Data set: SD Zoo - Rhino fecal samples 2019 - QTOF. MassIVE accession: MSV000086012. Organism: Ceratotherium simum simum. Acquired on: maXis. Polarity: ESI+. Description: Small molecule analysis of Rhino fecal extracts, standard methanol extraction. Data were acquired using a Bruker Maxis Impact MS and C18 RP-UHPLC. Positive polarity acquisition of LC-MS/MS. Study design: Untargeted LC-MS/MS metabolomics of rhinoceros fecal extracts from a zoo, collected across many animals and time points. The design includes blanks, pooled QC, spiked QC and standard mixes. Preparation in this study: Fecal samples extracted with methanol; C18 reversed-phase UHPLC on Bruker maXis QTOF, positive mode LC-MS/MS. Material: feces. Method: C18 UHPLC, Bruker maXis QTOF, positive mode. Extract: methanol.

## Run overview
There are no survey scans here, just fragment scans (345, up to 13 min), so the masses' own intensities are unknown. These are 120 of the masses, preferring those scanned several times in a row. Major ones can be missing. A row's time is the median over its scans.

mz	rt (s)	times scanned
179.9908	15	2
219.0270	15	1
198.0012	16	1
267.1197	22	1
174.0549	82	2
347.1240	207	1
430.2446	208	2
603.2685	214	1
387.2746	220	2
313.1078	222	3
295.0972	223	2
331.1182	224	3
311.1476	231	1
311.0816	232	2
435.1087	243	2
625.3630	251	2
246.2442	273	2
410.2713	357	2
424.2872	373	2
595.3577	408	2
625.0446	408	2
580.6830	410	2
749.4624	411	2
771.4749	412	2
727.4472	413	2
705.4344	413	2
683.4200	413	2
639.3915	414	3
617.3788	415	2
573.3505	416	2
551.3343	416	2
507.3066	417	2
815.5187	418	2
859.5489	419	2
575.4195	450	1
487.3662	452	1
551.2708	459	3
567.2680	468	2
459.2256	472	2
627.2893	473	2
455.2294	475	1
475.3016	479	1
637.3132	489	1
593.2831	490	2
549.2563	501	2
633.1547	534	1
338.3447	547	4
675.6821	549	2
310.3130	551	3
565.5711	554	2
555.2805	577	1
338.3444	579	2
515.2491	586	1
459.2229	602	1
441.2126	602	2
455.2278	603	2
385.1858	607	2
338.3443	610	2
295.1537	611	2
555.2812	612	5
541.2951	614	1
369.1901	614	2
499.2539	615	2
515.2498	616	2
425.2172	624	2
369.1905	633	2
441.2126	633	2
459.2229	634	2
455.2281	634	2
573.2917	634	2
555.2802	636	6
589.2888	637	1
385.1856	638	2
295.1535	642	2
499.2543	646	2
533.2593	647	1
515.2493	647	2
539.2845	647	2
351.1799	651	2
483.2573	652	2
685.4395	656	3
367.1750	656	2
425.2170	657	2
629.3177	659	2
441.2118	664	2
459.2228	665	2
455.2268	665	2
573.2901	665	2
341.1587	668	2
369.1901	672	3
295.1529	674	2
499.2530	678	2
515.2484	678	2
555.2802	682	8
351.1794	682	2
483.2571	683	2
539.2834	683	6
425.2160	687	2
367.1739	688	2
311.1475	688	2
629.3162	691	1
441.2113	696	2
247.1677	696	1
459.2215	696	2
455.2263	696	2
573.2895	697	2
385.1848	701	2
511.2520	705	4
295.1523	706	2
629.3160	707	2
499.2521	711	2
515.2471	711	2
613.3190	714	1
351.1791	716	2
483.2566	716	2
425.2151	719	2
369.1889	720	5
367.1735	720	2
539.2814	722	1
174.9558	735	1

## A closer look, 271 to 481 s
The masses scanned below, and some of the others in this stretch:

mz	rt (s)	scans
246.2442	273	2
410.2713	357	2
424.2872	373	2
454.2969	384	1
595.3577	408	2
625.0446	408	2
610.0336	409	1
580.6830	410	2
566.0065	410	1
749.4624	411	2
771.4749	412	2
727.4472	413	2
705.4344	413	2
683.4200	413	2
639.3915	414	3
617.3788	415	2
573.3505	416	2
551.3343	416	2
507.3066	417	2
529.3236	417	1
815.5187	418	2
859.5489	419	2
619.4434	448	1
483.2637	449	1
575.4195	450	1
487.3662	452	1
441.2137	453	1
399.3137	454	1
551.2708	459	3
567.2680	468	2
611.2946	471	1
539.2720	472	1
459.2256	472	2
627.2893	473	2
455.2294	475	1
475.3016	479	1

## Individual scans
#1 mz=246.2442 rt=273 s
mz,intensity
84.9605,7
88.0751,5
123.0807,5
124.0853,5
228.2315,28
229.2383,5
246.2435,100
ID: Best ion formula, uncertain: C14H32NO2+. A better scan would help confirm this. Confidence 0.77.
Candidates, with the chance of each:
  2-[decyl(2-hydroxyethyl)amino]ethanol, CCCCCCCCCCN(CCO)CCO as [M+H]+ (0.32)
  Myristic acid, CCCCCCCCCCCCCC(=O)O as [M+NH4]+ (0.05)
  none of these (0.63)
Peaks:
  88.0751: C4H10NO+
  228.2315: C14H30NO+ loss of H2O
  246.2435: C14H32NO2+ (precursor)

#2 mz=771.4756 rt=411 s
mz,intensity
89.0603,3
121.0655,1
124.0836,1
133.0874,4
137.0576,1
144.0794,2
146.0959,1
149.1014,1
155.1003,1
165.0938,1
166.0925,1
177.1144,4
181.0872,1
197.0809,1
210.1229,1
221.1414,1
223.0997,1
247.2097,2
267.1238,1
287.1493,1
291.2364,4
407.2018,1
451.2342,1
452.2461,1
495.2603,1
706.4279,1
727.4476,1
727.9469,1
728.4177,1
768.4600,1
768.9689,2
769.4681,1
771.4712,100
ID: Small ions: 89.0603 C4H9O2+. Often a marker: 89.0603 (polyethylene glycol unit); isomers are possible.

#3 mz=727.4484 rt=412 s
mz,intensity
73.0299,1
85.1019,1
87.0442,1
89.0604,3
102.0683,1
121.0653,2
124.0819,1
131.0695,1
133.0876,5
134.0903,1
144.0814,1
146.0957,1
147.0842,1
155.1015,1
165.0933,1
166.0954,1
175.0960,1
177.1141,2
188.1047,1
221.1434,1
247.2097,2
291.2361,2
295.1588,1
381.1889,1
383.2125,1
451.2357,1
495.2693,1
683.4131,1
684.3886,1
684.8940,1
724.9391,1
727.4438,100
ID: Small ions: 144.0814 C10H10N+, 89.0604 C4H9O2+, 87.0442 C4H7O2+, 85.1019 C6H13+. Often a marker: 89.0604 (polyethylene glycol unit); isomers are possible.

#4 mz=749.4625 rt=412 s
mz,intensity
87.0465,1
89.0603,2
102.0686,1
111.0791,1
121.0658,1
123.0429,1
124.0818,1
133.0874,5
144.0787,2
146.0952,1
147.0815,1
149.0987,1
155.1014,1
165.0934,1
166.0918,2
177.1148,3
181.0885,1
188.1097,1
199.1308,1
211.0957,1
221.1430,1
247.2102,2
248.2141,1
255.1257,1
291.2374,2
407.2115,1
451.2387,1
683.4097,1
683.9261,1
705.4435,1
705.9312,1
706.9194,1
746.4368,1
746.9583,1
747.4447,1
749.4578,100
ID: Small ions: 89.0603 C4H9O2+. Often a marker: 89.0603 (polyethylene glycol unit); isomers are possible.

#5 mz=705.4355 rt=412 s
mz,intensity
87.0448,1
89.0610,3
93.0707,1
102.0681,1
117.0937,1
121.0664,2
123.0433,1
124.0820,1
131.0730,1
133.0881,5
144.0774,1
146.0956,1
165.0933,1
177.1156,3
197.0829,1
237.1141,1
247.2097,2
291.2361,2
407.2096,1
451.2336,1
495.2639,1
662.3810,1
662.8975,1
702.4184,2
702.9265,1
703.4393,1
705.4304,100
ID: Small ions: 93.0707 C7H9+, 89.0610 C4H9O2+, 87.0448 C4H7O2+. Often a marker: 89.0610 (polyethylene glycol unit); isomers are possible.

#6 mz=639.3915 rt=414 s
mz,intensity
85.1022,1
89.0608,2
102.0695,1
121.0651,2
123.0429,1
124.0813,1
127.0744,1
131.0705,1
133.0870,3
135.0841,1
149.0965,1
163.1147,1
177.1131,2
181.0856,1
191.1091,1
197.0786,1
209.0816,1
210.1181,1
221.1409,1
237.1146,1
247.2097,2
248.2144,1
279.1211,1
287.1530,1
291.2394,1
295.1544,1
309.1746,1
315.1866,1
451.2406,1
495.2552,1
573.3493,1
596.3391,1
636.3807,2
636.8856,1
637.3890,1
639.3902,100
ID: Small ions: 89.0608 C4H9O2+, 85.1022 C6H13+. Often a marker: 89.0608 (polyethylene glycol unit); isomers are possible.

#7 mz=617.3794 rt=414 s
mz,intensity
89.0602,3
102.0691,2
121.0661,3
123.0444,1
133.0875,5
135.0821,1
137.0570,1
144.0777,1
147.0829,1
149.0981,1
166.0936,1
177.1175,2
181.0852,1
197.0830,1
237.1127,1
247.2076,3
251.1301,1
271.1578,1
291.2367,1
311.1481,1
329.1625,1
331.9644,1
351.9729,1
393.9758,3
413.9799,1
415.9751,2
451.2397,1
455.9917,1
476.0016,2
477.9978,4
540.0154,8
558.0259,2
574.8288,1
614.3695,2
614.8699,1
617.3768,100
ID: Small ions: 89.0602 C4H9O2+. Often a marker: 89.0602 (polyethylene glycol unit); isomers are possible.

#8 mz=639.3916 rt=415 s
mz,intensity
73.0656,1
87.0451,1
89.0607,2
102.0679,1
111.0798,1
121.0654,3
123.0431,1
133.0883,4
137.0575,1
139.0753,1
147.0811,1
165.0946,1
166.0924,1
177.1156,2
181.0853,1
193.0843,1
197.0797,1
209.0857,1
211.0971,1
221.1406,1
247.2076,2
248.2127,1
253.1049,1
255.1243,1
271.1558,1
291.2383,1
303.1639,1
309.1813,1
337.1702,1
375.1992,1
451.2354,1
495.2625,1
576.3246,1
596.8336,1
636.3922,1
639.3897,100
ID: Small ions: 89.0607 C4H9O2+, 87.0451 C4H7O2+, 73.0656 C4H9O+. Often a marker: 89.0607 (polyethylene glycol unit); isomers are possible.

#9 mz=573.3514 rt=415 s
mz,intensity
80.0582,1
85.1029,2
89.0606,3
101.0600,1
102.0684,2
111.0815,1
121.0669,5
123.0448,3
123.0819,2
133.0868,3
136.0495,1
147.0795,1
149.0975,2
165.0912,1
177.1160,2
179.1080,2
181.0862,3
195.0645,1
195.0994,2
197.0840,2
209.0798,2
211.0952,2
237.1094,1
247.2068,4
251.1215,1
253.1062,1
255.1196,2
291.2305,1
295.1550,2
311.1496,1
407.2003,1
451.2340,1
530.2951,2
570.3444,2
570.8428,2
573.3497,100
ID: Small ions: 111.0815 C7H11O+, 89.0606 C4H9O2+. Often a marker: 89.0606 (polyethylene glycol unit); isomers are possible.

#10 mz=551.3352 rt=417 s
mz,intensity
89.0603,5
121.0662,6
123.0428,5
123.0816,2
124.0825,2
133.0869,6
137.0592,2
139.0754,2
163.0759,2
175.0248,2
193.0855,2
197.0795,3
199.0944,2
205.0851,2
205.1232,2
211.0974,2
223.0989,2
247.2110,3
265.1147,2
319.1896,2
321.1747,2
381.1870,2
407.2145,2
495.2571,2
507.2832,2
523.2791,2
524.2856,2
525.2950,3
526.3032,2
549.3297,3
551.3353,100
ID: Small ions: 123.0816 C8H11O+, 89.0603 C4H9O2+. Often a marker: 89.0603 (polyethylene glycol unit); isomers are possible.

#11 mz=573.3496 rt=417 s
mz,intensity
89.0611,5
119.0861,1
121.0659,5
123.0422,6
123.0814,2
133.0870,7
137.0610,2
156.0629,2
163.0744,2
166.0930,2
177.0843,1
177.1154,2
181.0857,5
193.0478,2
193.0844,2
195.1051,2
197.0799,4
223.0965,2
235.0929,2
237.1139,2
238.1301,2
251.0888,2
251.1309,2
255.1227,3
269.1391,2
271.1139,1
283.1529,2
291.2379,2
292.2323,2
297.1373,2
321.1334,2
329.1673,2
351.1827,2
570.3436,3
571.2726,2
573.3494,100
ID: Small ions: 123.0814 C8H11O+, 119.0861 C9H11+, 89.0611 C4H9O2+. Often a marker: 89.0611 (polyethylene glycol unit); isomers are possible.

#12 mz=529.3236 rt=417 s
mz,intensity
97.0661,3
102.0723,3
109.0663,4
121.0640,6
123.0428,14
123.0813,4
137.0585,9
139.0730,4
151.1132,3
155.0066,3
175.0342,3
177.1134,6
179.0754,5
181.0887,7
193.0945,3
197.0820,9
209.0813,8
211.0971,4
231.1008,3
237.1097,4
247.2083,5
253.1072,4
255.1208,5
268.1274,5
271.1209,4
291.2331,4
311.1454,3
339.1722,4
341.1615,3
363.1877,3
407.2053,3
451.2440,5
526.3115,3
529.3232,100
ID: Small ions: 123.0813 C8H11O+, 97.0661 C6H9O+.

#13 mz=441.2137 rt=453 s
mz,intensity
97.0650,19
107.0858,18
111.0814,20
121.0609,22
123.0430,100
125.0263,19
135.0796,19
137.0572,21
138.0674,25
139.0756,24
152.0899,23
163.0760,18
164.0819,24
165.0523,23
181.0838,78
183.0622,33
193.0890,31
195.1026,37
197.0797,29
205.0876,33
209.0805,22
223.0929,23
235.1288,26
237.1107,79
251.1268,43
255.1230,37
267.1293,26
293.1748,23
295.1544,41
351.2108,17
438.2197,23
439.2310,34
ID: Likely formula C20H34O9 ([M+Na]+, ion C20H34NaO9+). A better scan would help confirm this. Confidence 0.73.
Peaks:
  97.0650: C6H9O+
  107.0858: C8H11+
  111.0814: C7H11O+
  135.0796: C9H11O+
  139.0756: C8H11O2+
  163.0760: C10H11O2+
  205.0876: C12H13O3+
  223.0929: C10H16NaO4+

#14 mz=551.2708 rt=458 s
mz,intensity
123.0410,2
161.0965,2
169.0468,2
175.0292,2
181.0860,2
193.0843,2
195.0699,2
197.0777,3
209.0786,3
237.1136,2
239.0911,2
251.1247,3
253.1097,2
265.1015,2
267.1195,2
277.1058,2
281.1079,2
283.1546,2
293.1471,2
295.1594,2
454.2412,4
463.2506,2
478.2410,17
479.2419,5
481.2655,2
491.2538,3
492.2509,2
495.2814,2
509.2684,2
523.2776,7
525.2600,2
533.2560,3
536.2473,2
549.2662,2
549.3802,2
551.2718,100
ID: Mass differences fit CO to 523.2776.

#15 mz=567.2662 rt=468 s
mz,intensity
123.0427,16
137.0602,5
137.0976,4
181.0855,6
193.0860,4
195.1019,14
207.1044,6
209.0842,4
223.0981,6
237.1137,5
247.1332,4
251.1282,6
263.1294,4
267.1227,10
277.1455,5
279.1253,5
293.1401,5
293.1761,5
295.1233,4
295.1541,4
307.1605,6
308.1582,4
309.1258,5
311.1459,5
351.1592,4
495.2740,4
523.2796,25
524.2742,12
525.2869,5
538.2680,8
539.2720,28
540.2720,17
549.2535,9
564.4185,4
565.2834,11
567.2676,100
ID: Mass differences fit H2O to 549.2535, CO to 539.2720, CO2 to 523.2796.

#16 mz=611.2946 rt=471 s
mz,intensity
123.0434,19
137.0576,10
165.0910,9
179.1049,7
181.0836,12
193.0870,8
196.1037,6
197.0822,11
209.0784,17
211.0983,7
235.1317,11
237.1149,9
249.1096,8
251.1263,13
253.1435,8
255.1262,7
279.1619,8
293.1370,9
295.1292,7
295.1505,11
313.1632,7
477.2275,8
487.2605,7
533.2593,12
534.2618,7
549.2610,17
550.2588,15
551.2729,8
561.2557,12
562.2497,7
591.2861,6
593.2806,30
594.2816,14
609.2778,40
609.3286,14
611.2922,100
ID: Mass differences fit HF to 591.2861, C2H4O2 to 551.2729.

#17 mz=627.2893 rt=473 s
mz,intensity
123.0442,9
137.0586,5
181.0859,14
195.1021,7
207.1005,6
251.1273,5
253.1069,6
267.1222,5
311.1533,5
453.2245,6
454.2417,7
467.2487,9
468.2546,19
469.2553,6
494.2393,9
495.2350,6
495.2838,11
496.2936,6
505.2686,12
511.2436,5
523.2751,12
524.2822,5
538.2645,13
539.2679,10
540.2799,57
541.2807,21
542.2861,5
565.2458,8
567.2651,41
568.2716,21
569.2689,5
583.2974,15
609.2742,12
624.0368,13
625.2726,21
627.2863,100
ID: Mass differences fit CO2 to 583.2974, C2H4O2 to 567.2651. Ranked ion formulas (unconfirmed): C27H47O16+ 0.14.

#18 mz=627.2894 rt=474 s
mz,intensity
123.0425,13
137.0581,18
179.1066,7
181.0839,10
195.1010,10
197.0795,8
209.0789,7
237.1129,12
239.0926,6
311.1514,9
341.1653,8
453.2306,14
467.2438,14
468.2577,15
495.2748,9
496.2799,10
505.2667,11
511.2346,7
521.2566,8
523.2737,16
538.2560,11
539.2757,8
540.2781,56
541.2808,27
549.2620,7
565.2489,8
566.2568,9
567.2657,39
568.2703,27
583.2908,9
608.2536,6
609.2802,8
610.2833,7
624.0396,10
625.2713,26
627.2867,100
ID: Mass differences fit H2O to 609.2802, C2H4O2 to 567.2657.

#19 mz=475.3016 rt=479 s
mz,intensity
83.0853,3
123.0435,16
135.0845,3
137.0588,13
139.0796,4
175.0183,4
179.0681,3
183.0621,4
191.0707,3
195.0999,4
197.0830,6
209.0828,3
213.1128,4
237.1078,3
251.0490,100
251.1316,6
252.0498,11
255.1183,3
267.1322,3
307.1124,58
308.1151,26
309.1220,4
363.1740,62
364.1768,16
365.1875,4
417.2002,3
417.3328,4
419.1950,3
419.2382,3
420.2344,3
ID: Likely formula C28H43O4P ([M+H]+, ion C28H44O4P+).

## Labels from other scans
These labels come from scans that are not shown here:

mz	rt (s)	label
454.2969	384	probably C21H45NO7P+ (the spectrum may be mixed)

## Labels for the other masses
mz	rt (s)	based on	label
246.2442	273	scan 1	tentatively C14H32NO2+
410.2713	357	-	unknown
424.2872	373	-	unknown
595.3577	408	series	probably an ethoxylated polymer, one of a series 44.026 Da apart in neutral mass
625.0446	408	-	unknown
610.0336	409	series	probably an ethoxylated polymer, one of a series 44.026 Da apart in neutral mass
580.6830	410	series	probably an ethoxylated polymer, one of a series 44.026 Da apart in neutral mass
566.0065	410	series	probably an ethoxylated polymer, one of a series 44.026 Da apart in neutral mass
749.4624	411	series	probably an ethoxylated polymer, one of a series 44.026 Da apart in neutral mass
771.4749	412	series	probably an ethoxylated polymer, one of a series 44.026 Da apart in neutral mass
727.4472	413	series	probably an ethoxylated polymer, one of a series 44.026 Da apart in neutral mass
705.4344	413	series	probably an ethoxylated polymer, one of a series 44.026 Da apart in neutral mass
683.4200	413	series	probably an ethoxylated polymer, one of a series 44.026 Da apart in neutral mass
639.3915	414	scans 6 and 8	unknown
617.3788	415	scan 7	unknown
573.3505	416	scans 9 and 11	unknown
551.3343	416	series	probably an ethoxylated polymer, one of a series 44.026 Da apart in neutral mass
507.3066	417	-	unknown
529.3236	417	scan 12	unknown
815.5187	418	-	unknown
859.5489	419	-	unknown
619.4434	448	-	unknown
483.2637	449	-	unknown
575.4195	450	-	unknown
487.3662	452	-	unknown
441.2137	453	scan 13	probably C20H34O9 [M+Na]+
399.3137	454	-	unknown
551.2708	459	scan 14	unknown
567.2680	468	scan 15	unknown
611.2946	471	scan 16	unknown
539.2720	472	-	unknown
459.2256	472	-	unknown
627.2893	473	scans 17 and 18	unknown
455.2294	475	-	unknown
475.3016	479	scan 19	probably C28H43O4P [M+H]+